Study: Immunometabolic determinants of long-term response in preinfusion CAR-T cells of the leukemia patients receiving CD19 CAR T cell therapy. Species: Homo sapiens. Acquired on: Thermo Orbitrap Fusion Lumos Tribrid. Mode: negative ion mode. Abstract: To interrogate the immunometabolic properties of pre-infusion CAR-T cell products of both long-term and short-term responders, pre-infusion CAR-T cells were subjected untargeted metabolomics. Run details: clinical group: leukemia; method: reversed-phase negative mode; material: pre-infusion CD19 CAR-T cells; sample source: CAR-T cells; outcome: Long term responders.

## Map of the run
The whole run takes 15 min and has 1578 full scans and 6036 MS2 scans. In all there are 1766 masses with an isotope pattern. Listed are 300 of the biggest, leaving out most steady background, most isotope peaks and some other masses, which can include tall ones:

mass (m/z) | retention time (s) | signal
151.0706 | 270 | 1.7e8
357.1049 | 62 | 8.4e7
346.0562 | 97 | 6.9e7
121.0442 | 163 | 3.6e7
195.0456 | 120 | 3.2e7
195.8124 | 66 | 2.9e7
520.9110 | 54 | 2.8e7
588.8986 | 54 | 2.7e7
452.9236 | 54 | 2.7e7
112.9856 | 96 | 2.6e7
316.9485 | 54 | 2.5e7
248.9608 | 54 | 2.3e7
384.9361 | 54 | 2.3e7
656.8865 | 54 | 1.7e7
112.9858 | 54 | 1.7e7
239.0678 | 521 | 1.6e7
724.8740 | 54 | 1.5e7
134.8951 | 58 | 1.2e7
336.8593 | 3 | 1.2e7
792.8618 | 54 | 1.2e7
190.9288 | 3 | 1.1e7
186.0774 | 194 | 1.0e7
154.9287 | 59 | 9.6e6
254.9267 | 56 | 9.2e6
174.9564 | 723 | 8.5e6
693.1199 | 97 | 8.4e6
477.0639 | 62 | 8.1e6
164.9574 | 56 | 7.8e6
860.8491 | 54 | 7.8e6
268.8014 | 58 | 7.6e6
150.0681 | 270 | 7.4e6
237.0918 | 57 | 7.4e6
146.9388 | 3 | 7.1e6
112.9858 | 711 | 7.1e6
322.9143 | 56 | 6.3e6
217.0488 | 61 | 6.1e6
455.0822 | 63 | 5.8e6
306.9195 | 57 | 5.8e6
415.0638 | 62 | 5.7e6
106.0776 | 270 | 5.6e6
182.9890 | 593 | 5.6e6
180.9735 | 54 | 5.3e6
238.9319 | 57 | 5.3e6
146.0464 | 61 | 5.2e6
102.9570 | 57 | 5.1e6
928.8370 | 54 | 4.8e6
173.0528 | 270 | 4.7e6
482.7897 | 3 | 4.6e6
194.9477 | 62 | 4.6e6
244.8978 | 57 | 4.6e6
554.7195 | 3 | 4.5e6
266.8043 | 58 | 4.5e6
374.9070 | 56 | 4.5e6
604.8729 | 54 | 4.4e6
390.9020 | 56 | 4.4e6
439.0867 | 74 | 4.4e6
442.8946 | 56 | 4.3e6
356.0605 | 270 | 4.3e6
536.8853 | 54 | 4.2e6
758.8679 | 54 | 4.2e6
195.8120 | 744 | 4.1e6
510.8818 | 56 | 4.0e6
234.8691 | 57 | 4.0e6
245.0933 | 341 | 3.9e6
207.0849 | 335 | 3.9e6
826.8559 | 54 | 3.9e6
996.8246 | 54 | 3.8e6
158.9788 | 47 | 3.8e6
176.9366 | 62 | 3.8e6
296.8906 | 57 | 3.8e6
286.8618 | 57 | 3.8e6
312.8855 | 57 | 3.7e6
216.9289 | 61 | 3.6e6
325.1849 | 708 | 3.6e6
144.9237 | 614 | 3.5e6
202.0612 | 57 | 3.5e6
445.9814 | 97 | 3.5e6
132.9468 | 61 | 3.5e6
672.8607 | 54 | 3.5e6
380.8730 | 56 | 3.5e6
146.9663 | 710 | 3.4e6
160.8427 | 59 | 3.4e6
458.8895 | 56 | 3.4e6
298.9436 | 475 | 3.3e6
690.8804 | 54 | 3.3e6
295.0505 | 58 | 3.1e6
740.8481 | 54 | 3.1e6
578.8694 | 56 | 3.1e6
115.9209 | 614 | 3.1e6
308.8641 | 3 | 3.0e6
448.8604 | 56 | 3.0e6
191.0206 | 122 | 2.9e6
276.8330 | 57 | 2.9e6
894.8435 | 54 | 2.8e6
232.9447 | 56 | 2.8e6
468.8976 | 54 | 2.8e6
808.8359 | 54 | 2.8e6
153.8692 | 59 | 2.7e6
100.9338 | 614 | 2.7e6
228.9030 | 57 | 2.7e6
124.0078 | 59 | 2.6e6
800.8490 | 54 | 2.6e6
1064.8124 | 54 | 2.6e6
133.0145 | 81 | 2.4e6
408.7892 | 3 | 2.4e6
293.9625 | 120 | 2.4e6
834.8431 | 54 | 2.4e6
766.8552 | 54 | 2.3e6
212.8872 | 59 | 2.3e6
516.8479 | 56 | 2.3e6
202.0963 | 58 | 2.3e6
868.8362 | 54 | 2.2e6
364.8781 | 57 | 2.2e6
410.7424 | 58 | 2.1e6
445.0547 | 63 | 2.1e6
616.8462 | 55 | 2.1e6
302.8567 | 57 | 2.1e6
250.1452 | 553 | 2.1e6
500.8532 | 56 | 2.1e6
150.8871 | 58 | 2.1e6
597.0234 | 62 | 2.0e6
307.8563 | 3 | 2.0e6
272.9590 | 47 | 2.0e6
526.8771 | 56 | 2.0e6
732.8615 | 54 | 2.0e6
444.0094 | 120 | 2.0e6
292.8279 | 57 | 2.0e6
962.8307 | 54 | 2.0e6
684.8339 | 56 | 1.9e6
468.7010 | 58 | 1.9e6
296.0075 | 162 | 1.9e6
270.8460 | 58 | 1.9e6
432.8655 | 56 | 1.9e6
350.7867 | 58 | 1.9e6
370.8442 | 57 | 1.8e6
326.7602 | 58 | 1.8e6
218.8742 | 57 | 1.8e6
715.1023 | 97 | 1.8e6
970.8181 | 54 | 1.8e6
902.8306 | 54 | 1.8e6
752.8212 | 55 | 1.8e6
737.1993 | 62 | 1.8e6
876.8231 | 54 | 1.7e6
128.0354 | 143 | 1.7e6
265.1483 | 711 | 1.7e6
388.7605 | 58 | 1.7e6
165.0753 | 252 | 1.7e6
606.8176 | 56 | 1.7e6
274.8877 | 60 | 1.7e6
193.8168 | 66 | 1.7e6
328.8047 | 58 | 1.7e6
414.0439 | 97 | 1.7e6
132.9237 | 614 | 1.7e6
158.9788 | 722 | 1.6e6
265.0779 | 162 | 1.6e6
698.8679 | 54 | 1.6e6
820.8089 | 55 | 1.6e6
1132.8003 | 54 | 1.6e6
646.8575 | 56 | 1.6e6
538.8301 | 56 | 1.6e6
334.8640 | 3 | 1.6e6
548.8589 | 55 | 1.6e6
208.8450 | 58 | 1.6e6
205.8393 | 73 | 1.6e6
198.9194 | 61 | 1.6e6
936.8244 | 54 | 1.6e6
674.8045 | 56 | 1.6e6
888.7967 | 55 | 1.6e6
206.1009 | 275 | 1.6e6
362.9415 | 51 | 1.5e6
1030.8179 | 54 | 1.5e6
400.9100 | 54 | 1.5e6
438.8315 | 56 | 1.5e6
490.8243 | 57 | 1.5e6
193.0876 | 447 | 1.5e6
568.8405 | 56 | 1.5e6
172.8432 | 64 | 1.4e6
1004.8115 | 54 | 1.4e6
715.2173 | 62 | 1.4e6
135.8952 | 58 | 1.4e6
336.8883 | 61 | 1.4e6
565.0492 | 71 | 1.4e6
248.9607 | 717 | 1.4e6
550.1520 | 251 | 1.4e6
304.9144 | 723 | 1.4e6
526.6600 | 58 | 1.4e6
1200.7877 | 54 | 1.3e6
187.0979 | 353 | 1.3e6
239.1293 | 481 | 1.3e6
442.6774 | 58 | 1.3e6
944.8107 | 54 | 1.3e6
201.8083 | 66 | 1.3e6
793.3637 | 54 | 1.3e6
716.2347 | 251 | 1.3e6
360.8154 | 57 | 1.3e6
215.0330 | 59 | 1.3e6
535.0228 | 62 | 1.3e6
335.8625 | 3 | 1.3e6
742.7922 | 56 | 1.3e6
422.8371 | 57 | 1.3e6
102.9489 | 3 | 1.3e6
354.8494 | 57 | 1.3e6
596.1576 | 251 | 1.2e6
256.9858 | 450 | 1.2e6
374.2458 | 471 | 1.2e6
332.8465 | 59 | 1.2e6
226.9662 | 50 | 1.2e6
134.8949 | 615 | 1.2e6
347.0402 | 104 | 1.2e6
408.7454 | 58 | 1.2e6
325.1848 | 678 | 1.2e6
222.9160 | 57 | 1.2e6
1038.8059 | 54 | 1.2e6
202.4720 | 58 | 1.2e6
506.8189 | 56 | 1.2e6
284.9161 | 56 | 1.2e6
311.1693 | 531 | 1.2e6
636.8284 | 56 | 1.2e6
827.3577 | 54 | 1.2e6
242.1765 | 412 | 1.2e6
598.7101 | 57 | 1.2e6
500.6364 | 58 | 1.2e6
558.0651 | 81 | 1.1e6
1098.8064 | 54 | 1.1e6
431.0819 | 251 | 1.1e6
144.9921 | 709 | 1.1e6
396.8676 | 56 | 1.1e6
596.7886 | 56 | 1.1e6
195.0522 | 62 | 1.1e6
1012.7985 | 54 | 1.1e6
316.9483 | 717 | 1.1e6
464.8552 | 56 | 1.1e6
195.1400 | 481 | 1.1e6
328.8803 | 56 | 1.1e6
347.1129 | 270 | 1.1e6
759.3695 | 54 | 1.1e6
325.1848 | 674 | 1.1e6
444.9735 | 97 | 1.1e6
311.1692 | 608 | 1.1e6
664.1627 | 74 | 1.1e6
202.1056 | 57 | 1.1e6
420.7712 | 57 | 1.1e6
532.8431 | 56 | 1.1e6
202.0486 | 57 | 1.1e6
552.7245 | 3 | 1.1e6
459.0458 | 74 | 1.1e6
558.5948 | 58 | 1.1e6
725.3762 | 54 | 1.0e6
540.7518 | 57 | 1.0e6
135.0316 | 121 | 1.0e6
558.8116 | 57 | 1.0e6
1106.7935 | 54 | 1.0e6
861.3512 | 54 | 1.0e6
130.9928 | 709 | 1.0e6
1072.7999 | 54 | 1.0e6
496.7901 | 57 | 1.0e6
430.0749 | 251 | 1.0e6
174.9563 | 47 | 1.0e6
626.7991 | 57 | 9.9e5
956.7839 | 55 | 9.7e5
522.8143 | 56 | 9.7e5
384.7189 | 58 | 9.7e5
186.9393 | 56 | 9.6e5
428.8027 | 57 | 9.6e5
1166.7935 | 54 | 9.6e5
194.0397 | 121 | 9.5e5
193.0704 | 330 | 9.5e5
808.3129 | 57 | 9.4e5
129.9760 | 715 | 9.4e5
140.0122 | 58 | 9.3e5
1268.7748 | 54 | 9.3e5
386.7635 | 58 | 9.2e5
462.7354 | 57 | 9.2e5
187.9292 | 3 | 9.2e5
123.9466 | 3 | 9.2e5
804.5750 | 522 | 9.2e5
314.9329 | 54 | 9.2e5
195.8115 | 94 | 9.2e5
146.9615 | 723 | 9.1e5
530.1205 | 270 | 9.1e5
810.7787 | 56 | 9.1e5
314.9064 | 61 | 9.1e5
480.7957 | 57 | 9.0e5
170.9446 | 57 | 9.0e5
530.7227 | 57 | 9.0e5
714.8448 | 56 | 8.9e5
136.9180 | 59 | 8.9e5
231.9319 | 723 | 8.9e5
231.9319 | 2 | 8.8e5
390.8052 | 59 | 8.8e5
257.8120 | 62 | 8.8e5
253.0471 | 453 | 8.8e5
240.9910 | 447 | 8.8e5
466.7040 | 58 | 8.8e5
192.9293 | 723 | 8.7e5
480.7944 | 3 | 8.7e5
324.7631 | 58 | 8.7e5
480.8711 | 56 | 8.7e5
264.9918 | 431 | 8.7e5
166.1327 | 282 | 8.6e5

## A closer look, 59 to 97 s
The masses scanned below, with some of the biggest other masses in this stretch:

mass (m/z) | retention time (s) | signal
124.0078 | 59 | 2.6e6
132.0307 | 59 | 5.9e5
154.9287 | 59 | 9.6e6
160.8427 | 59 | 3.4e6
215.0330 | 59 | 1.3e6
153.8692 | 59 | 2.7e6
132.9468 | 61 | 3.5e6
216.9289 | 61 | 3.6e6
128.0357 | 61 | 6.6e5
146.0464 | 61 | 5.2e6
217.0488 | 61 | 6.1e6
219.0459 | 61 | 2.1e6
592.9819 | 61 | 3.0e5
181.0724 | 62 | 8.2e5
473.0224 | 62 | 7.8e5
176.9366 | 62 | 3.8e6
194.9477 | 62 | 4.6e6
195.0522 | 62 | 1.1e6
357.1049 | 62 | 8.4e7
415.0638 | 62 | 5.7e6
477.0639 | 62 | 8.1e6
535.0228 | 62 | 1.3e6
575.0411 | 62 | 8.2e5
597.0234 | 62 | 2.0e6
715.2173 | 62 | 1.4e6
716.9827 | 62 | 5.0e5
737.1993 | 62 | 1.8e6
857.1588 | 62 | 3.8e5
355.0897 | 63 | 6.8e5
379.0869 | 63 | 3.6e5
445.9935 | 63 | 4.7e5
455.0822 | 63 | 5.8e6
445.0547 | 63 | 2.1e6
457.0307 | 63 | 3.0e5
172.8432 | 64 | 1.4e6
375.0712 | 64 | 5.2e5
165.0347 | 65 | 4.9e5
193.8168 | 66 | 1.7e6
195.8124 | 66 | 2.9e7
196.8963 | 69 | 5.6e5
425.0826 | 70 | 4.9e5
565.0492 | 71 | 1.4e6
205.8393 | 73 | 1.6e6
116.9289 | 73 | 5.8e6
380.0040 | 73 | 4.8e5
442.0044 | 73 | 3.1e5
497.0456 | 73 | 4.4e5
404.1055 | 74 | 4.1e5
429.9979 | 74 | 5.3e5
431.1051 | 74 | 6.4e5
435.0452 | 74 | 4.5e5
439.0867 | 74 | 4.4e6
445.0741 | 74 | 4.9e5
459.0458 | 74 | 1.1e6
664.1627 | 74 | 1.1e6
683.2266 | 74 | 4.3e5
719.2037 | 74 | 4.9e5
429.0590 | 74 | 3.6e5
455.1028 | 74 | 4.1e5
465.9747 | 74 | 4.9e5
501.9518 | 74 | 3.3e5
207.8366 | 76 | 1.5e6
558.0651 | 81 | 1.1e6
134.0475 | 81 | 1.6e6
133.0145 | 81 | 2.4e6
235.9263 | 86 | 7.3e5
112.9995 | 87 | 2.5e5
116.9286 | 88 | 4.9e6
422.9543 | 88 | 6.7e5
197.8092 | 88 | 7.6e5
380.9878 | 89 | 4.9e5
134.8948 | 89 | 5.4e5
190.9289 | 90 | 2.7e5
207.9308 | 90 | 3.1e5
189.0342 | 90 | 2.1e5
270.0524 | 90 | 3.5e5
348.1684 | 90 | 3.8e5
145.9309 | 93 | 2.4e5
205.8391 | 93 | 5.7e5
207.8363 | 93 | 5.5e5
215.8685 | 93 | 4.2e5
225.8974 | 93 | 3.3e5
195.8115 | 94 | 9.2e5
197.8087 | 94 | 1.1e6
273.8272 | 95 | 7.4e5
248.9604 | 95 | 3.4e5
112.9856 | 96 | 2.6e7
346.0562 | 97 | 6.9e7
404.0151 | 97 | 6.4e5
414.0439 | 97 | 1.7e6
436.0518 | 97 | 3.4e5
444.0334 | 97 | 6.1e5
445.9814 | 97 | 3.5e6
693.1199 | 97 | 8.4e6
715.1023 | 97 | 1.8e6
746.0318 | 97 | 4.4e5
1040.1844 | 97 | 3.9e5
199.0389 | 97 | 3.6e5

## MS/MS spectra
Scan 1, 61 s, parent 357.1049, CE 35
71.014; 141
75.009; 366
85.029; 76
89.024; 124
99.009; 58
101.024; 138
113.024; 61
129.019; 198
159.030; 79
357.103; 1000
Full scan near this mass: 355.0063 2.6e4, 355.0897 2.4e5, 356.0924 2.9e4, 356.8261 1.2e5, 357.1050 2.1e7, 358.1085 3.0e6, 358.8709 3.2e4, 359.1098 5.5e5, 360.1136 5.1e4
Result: Putatively Lactobionic acid (C12H22O12, [M-H]-): O=C(O)C(O)C(O)C(OC1OC(CO)C(O)C(O)C1O)C(O)CO Isomers are not excluded. Class: Lipids and lipid-like molecules / Fatty Acyls.
Annotated peaks:
71.014 = C3H3O2-
75.009 = C2H3O3-
85.029 = C4H5O2-
89.024 = C3H5O3-
99.009 = C4H3O3-
101.024 = C4H5O3-
113.024 = C5H5O3-
129.019 = C5H5O4-
159.030 = C6H7O5-
357.103 = C12H21O12- (precursor)

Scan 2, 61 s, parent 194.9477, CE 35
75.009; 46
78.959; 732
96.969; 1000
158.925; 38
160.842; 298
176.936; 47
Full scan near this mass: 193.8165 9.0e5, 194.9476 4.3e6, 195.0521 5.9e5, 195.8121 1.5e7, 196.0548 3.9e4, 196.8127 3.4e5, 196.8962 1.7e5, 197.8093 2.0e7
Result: Reads as inorganic or metal-containing ion.

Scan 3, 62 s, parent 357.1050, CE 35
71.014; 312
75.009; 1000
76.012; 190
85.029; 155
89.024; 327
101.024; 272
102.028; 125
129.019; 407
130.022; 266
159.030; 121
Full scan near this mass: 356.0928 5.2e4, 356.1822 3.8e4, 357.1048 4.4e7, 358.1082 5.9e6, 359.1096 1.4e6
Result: [M-H]- of C12H22O12; probably Lactobionic acid, O=C(O)C(O)C(O)C(OC1OC(CO)C(O)C(O)C1O)C(O)CO or a near isomer.
Annotated peaks:
71.014 = C3H3O2-
75.009 = C2H3O3-
85.029 = C4H5O2-
89.024 = C3H5O3-
101.024 = C4H5O3-
129.019 = C5H5O4-
159.030 = C6H7O5-
Structure candidates for C12H22O12 [M-H]-, most likely first:
Lactobionic acid, O=C(O)C(O)C(O)C(OC1OC(CO)C(O)C(O)C1O)C(O)CO 0.23
melibionic acid, O=C(O)C(O)C(O)C(O)C(O)COC1OC(CO)C(O)C(O)C1O 0.08
O=C(O)C(O)C(O)C(OC1OC(O)C(CO)C(O)C1O)C(O)CO 0.04
O=C(OC1(CO)OC(CO)C(O)C1O)C(O)C(O)C(O)C(O)CO 0.04
O=C(O)C(O)C(O)C(O)C(CO)OC1OC(CO)C(O)C(O)C1O (in silico) 0.04
none of these 0.57

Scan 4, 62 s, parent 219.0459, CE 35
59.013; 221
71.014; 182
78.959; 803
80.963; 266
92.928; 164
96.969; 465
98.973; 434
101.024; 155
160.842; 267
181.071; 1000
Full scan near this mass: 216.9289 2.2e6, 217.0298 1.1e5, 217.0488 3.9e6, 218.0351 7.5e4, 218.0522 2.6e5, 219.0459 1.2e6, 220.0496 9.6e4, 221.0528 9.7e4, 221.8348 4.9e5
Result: Reads as inorganic or metal-containing ion.

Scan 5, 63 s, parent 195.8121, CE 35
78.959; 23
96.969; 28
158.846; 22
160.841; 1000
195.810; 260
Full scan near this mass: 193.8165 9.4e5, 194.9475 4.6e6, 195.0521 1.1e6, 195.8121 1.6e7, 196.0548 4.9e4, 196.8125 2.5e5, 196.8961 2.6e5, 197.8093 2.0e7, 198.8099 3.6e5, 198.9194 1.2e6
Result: Reads as inorganic or metal-containing ion.

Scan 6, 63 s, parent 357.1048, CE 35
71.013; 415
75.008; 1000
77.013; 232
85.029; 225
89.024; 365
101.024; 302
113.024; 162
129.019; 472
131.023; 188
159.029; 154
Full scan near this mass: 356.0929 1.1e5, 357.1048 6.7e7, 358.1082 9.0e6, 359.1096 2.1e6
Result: [M-H]- of C12H22O12; probably Lactobionic acid, O=C(O)C(O)C(O)C(OC1OC(CO)C(O)C(O)C1O)C(O)CO or a near isomer.
Annotated peaks:
71.013 = C3H3O2-
75.008 = C2H3O3-
85.029 = C4H5O2-
89.024 = C3H5O3-
101.024 = C4H5O3-
113.024 = C5H5O3-
129.019 = C5H5O4-
159.029 = C6H7O5-
Structure candidates for C12H22O12 [M-H]-, most likely first:
Lactobionic acid, O=C(O)C(O)C(O)C(OC1OC(CO)C(O)C(O)C1O)C(O)CO 0.23
melibionic acid, O=C(O)C(O)C(O)C(O)C(O)COC1OC(CO)C(O)C(O)C1O 0.08
O=C(O)C(O)C(O)C(OC1OC(O)C(CO)C(O)C1O)C(O)CO 0.04
O=C(OC1(CO)OC(CO)C(O)C1O)C(O)C(O)C(O)C(O)CO 0.04
O=C(O)C(O)C(O)C(O)C(CO)OC1OC(CO)C(O)C(O)C1O (in silico) 0.04
none of these 0.57

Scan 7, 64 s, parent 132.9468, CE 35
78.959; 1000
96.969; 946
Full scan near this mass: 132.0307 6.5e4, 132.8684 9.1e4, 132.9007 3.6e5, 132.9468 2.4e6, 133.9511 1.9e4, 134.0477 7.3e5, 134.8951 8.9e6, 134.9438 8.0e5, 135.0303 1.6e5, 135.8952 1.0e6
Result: Reads as inorganic or metal-containing ion. A better scan would help confirm this.

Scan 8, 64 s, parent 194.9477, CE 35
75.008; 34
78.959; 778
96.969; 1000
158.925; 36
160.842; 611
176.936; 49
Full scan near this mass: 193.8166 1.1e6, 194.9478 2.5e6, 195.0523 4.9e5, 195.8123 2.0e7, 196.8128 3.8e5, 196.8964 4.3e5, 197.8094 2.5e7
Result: Reads as inorganic or metal-containing ion.

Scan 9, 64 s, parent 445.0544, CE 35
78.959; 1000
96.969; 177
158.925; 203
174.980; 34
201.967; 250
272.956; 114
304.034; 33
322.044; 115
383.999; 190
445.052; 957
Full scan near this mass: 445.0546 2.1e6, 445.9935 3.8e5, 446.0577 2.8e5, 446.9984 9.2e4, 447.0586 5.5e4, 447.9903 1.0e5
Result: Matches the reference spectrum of Cdp-ethanolamine. Formula C11H20N4O11P2, ion [M-H]-, structure NCCOP(=O)(O)OP(=O)(O)OCC1OC(n2ccc(N)nc2=O)C(O)C1O. (Nucleosides, nucleotides, and analogues > Pyrimidine nucleotides).
Annotated peaks:
78.959 = O3P- metaphosphate
96.969 = H2O4P- dihydrogen phosphate
174.980 = C5H4O5P-
201.967 = C2H6NO6P2-
272.956 = C5H7O9P2-
304.034 = C9H11N3O7P-
383.999 = C9H12N3O10P2- (C2H7NO lost)
445.052 = C11H19N4O11P2- (precursor)

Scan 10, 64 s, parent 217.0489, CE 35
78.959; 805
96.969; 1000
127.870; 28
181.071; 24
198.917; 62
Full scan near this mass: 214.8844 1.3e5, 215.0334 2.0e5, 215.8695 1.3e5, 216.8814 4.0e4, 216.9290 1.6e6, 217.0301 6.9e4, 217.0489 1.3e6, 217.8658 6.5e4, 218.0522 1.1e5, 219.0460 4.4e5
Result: Reads as inorganic or metal-containing ion. The spectrum may be mixed.

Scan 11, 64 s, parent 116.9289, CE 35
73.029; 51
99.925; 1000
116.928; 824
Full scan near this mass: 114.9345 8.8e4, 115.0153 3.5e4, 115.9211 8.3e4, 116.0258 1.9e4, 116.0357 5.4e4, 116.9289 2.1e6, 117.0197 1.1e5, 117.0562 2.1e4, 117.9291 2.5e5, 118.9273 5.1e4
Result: Reads as inorganic or metal-containing ion. A better scan would help confirm this.

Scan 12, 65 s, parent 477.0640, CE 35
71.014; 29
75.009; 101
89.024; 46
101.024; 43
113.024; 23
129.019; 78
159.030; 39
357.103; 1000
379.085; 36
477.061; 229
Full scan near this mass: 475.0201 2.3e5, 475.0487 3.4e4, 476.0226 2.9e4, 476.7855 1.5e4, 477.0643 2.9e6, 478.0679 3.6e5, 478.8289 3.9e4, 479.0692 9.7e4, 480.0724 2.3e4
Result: No formula scored well. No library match.

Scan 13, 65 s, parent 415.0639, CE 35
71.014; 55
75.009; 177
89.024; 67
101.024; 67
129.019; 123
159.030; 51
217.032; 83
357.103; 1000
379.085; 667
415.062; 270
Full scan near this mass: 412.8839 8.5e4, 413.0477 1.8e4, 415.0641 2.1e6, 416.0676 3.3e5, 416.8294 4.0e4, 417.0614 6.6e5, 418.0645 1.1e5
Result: Precursor loses HCl to 379.085. No formula scored well. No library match.

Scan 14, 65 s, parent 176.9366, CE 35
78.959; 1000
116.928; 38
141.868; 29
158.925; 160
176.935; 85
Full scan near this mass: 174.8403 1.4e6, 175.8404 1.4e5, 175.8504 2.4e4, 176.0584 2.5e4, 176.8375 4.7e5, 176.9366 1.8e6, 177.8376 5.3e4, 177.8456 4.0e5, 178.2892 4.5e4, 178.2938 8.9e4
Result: Reads as inorganic or metal-containing ion.

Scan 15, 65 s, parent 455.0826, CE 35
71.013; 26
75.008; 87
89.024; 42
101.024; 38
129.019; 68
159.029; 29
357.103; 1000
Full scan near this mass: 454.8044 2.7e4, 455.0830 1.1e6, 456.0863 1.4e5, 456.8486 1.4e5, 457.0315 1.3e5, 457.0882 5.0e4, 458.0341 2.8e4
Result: Tentative composition C12H24O16P-.
Annotated peaks:
75.008 = C2H3O3-
89.024 = C3H5O3-
129.019 = C5H5O4-
357.103 = C12H21O12- (H3PO4 lost)

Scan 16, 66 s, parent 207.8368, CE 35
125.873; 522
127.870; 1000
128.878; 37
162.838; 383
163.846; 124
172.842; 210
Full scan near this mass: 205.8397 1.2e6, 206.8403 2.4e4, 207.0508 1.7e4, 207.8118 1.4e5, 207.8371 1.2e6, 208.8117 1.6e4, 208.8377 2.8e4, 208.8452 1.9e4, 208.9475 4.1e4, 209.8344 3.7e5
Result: Reads as inorganic or metal-containing ion.

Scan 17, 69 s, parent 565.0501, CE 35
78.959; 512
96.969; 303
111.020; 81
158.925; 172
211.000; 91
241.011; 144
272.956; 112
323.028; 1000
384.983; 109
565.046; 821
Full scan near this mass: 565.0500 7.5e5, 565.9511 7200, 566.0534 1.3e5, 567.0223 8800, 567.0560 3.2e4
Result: Putatively Uridine diphosphate glucose (C15H24N2O17P2, [M-H]-): O=c1nc(O)ccn1C1OC(COP(=O)(O)OP(=O)(O)OC2OC(CO)C(O)C(O)C2O)C(O)C1O Stereochemistry is not determined. (Nucleosides, nucleotides, and analogues / Pyrimidine nucleotides).
Annotated peaks:
78.959 = O3P-
96.969 = H2O4P-
111.020 = C4H3N2O2-
211.000 = C5H8O7P-
241.011 = C6H10O8P-
272.956 = C5H7O9P2-
323.028 = C9H12N2O9P-
384.983 = C9H11N2O11P2-
565.046 = C15H23N2O17P2- (precursor)

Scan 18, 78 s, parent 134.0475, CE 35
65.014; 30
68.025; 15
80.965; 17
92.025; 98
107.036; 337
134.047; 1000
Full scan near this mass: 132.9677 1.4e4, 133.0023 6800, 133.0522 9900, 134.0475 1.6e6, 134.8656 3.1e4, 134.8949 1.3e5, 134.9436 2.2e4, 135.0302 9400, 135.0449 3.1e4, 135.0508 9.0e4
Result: Adenine, Nc1nc[nH]c2ncnc1-2; C5H5N5, [M-H]-. No standard was run.
Annotated peaks:
65.014 = C3HN2- (C2H3N3 lost)
92.025 = C4H2N3- (CH2N2 lost)
107.036 = C4H3N4- (HCN lost)
134.047 = C5H4N5- (precursor)
Structure candidates for C5H5N5 [M-H]-, most likely first:
Adenine, Nc1nc[nH]c2ncnc1-2 0.95
none of these 0.05

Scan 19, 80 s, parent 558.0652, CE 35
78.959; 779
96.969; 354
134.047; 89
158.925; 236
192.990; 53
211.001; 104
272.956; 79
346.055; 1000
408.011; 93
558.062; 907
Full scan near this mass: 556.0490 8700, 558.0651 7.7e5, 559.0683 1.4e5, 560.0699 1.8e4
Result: [M-H]- of C15H23N5O14P2: Adenosine 5'-diphosphoribose, Nc1ncnc2c1ncn2C1OC(COP(=O)(O)OP(=O)(O)OCC(O)C(O)C(O)C=O)C(O)C1O, or an isomer much like it. Likely class: Purine nucleotides.
Annotated peaks:
78.959 = O3P-
96.969 = H2O4P-
134.047 = C5H4N5-
192.990 = C5H6O6P-
211.001 = C5H8O7P-
272.956 = C5H7O9P2-
346.055 = C10H13N5O7P-
408.011 = C10H12N5O9P2-
558.062 = C15H22N5O14P2- (precursor)

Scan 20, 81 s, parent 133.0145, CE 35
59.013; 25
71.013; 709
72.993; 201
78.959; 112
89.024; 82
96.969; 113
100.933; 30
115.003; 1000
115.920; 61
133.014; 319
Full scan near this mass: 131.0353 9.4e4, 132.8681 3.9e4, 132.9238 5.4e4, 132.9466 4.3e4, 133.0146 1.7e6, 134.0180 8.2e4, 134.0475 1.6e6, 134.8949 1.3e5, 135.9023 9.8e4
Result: Composition C4H5O5-; not identified further.
Annotated peaks:
71.013 = C3H3O2- (CH2O3 lost)
72.993 = C2HO3- (C2H4O2 lost)
89.024 = C3H5O3- (CO2 lost)
115.003 = C4H3O4- (H2O lost)
133.014 = C4H5O5- (precursor)

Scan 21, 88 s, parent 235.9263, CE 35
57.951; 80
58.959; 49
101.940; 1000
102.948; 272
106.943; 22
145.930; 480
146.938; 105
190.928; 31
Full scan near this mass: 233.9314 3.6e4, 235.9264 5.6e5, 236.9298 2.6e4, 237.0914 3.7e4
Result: Reads as inorganic or metal-containing ion.

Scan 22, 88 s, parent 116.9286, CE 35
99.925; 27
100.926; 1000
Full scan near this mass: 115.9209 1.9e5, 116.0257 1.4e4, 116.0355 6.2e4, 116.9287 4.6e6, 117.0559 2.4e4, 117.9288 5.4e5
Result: Reads as inorganic or metal-containing ion.

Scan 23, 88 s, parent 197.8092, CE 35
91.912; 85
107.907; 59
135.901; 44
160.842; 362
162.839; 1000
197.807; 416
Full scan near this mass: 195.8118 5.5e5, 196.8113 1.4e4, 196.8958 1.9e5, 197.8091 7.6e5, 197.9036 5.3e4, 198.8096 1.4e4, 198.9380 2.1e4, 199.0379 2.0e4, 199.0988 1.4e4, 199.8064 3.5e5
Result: Reads as inorganic or metal-containing ion.

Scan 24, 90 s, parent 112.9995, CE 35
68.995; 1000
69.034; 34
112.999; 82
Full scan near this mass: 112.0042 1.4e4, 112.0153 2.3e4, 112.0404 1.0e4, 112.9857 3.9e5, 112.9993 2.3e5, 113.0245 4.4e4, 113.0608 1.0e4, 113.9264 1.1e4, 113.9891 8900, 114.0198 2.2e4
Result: Composition C3HN2O3-; not identified further. Some main peaks are unassigned, so the spectrum may be mixed. The spectrum may be mixed.

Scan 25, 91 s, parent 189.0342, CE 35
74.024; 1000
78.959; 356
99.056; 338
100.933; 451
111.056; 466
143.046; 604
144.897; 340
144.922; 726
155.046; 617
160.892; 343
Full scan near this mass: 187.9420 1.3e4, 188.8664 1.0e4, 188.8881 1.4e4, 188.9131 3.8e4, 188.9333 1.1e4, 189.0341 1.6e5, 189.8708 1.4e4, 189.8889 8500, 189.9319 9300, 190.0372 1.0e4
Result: Precursor loses H2S to 155.046. No formula scored well. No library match.

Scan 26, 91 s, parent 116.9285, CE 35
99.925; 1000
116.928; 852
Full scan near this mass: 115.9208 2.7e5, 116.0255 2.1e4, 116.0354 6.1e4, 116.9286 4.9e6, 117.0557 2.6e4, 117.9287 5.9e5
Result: Reads as inorganic or metal-containing ion. A better scan would help confirm this.

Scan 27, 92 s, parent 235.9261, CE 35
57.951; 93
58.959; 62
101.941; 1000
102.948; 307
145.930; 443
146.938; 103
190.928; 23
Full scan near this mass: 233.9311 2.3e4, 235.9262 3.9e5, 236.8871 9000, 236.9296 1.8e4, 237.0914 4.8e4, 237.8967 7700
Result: Reads as inorganic or metal-containing ion.

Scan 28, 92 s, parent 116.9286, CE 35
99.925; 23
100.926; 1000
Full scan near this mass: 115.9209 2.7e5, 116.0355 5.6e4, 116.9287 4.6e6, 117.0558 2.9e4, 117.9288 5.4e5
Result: Reads as inorganic or metal-containing ion.

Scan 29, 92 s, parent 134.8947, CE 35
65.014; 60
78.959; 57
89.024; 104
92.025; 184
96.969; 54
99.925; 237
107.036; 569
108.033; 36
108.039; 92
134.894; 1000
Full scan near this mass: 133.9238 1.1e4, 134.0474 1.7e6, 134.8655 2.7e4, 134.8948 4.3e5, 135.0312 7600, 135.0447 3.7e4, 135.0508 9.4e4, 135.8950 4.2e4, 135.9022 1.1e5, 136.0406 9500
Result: No formula scored well. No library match.

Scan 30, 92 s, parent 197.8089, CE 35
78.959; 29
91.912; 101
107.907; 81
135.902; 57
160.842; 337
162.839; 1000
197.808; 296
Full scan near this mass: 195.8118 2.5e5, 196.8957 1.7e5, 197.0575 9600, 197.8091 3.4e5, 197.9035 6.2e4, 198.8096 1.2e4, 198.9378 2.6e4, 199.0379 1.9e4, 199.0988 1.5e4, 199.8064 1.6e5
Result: Reads as inorganic or metal-containing ion.

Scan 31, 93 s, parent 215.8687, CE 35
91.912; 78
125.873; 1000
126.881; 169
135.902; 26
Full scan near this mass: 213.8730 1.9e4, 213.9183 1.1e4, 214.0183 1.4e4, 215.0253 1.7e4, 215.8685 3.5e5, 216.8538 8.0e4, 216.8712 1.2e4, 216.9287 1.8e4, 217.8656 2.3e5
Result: Reads as inorganic or metal-containing ion.

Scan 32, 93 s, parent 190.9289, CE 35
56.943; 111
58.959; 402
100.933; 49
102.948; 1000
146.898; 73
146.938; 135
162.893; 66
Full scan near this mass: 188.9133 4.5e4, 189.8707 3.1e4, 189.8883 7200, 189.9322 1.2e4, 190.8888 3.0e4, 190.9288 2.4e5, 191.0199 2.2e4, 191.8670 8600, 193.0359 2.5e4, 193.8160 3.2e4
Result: Reads as inorganic or metal-containing ion.

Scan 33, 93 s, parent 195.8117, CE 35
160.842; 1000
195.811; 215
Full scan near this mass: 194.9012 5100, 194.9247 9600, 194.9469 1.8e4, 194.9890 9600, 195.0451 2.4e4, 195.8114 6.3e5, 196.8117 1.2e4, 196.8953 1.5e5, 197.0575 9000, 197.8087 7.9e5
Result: Reads as inorganic or metal-containing ion.

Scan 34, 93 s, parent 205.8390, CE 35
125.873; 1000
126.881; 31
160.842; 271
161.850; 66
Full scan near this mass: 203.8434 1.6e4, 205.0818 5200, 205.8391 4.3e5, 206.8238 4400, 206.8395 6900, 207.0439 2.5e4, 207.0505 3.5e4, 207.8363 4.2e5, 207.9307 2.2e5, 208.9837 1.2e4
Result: Reads as inorganic or metal-containing ion.

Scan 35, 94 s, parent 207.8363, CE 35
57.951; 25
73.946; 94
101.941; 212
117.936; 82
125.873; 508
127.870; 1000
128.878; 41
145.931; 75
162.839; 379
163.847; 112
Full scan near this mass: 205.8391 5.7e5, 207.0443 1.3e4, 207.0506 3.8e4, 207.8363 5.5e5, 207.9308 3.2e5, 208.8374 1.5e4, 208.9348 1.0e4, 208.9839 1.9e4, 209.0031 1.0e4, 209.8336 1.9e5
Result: Reads as inorganic or metal-containing ion.

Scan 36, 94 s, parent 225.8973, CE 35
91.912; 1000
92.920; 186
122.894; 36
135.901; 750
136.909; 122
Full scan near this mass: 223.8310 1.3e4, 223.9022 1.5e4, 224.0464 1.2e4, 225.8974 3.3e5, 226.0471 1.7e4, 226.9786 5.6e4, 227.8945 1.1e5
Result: Reads as inorganic or metal-containing ion.

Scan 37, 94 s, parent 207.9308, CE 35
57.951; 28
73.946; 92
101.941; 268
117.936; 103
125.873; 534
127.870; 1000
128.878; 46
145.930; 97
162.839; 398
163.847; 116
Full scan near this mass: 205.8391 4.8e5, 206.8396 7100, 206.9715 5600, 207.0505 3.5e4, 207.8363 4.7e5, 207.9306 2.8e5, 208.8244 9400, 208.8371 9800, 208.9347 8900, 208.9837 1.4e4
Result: Reads as inorganic or metal-containing ion. The spectrum may be mixed.

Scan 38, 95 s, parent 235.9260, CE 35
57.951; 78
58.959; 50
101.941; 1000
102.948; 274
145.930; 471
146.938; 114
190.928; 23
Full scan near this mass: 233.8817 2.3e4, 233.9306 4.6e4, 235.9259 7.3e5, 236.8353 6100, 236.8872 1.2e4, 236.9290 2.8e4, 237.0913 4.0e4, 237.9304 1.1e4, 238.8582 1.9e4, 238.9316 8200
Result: Reads as inorganic or metal-containing ion.

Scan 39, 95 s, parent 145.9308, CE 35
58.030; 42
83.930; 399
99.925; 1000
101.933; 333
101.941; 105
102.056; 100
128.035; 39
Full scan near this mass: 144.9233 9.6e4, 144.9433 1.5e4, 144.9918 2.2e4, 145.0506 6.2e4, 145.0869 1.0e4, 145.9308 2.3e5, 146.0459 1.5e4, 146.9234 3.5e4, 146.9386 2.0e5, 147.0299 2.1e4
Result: Reads as inorganic or metal-containing ion.

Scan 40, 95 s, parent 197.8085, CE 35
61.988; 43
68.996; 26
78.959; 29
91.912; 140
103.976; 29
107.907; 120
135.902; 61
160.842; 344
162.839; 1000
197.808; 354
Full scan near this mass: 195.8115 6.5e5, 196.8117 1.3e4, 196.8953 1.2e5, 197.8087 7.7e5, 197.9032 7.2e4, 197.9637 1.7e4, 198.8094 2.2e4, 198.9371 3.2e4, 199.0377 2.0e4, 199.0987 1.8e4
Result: Reads as inorganic or metal-containing ion.

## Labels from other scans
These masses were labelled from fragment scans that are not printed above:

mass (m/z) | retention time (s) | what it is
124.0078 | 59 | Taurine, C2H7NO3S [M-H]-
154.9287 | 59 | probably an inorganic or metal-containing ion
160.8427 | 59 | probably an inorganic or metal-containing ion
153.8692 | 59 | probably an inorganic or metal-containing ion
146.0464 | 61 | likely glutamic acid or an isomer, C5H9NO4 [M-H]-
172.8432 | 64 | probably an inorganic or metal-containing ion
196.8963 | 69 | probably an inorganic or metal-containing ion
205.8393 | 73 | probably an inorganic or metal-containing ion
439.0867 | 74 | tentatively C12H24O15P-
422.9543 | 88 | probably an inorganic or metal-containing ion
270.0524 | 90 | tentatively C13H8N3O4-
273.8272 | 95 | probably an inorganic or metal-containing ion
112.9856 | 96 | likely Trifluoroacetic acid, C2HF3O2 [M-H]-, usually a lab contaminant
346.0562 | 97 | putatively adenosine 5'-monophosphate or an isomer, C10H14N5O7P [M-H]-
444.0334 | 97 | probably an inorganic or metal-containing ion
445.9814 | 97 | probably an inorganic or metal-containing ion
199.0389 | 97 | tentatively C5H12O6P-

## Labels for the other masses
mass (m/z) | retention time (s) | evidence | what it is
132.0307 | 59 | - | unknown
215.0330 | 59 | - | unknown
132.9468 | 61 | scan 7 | probably an inorganic or metal-containing ion
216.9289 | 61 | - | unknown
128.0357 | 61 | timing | probably [M-H-H2O]- of the molecule that gives 146.0464 (likely glutamic acid or an isomer)
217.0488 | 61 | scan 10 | probably an inorganic or metal-containing ion
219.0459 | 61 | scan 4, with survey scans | probably an isotope peak of 217.0488
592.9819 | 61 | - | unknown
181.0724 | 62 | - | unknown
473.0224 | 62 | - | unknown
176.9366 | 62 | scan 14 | probably an inorganic or metal-containing ion
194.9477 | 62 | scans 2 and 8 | probably an inorganic or metal-containing ion
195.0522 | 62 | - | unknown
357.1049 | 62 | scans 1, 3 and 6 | putatively Lactobionic acid or an isomer, C12H22O12 [M-H]-
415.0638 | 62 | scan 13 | unknown
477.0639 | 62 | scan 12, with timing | probably [M-H+HCOONa]- of the molecule that gives 455.0822 (tentatively C11H23O14P)
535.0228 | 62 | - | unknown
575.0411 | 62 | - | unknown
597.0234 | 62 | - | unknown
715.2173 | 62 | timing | probably [2M-H]- of the molecule that gives 357.1049 (putatively Lactobionic acid or an isomer)
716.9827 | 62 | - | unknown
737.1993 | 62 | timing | probably [2M+Na-2H]- of the molecule that gives 357.1049 (putatively Lactobionic acid or an isomer)
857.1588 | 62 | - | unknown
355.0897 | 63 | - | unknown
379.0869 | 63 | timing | probably [M+Na-2H]- of the molecule that gives 357.1049 (putatively Lactobionic acid or an isomer)
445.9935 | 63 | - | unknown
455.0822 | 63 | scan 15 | tentatively C12H24O16P-, which with 477.0639 fits [M+HCOO]- of C11H23O14P
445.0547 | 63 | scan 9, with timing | putatively Cdp-ethanolamine, C11H20N4O11P2 [M-H]-, though it may just be [M+Cl]- of the molecule that gives 455.0822 (tentatively C11H23O14P)
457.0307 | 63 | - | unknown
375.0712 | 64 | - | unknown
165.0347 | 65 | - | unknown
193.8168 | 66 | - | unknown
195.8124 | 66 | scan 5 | probably an inorganic or metal-containing ion
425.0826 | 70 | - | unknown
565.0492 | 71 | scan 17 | putatively Uridine diphosphate glucose or an isomer, C15H24N2O17P2 [M-H]-
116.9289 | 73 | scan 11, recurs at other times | probably an inorganic or metal-containing ion (perhaps background, or a peak's tail)
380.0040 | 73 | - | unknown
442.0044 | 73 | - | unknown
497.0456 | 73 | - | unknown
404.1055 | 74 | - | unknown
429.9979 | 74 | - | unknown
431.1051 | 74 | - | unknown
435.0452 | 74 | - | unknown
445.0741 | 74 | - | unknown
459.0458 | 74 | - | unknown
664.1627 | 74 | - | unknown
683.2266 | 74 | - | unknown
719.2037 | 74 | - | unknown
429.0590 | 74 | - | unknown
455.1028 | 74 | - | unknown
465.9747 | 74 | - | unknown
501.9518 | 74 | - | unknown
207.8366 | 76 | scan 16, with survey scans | probably an isotope peak of 205.8393
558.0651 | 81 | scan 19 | Adenosine 5'-diphosphoribose or an isomer, C15H23N5O14P2 [M-H]-
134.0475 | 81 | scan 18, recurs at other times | Adenine, C5H5N5 [M-H]- (perhaps background, or a peak's tail)
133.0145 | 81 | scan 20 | C4H5O5-
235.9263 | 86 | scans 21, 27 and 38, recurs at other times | probably an inorganic or metal-containing ion (perhaps background, or a peak's tail)
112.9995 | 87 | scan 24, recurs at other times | probably C3HN2O3- (the spectrum may be mixed) (perhaps background, or a peak's tail)
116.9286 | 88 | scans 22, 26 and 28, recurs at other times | probably an inorganic or metal-containing ion (perhaps background, or a peak's tail)
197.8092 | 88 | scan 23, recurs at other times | probably an inorganic or metal-containing ion (perhaps background, or a peak's tail)
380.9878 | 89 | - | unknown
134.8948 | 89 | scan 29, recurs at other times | unknown (perhaps background, or a peak's tail)
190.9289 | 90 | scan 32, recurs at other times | probably an inorganic or metal-containing ion (perhaps background, or a peak's tail)
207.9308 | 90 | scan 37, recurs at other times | probably an inorganic or metal-containing ion (perhaps background, or a peak's tail)
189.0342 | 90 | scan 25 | unknown
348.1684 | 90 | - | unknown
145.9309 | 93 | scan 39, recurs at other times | probably an inorganic or metal-containing ion (perhaps background, or a peak's tail)
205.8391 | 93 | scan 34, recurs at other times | probably an inorganic or metal-containing ion (perhaps background, or a peak's tail)
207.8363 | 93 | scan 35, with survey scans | probably an isotope peak of 205.8391
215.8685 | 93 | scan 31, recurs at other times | probably an inorganic or metal-containing ion (perhaps background, or a peak's tail)
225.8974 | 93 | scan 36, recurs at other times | probably an inorganic or metal-containing ion (perhaps background, or a peak's tail)
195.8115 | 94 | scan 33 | probably an inorganic or metal-containing ion
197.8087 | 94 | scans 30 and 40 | probably an inorganic or metal-containing ion
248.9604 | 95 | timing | probably [2M+Na-2H]- of the molecule that gives 112.9856 (likely Trifluoroacetic acid), usually a lab contaminant
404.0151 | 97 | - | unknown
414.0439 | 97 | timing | probably [M-H+HCOONa]- of the molecule that gives 346.0562 (putatively adenosine 5'-monophosphate or an isomer)
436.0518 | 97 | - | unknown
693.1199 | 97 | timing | probably [2M-H]- of the molecule that gives 346.0562 (putatively adenosine 5'-monophosphate or an isomer)
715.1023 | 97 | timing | probably [2M+Na-2H]- of the molecule that gives 346.0562 (putatively adenosine 5'-monophosphate or an isomer)
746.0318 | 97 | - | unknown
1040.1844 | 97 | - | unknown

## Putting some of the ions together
- At 61 s, 2 masses probably come from one molecule, likely glutamic acid or an isomer (C5H9NO4): 146.0464 [M-H]- and 128.0357 [M-H-H2O]-.
- At 62 s, 4 masses probably come from one molecule, putatively Lactobionic acid or an isomer (C12H22O12): 357.1049 [M-H]-, 379.0869 [M+Na-2H]-, 715.2173 [2M-H]- and 737.1993 [2M+Na-2H]-.
- At 63 s, 2 masses probably come from one molecule, C11H23O14P: 455.0822 [M+HCOO]- and 477.0639 [M-H+HCOONa]-.
- At 96 s, 2 masses probably come from one molecule, likely Trifluoroacetic acid (C2HF3O2), usually a lab contaminant: 112.9856 [M-H]- and 248.9604 [2M+Na-2H]-.
- At 97 s, 4 masses probably come from one molecule, putatively adenosine 5'-monophosphate or an isomer (C10H14N5O7P): 346.0562 [M-H]-, 414.0439 [M-H+HCOONa]-, 693.1199 [2M-H]- and 715.1023 [2M+Na-2H]-.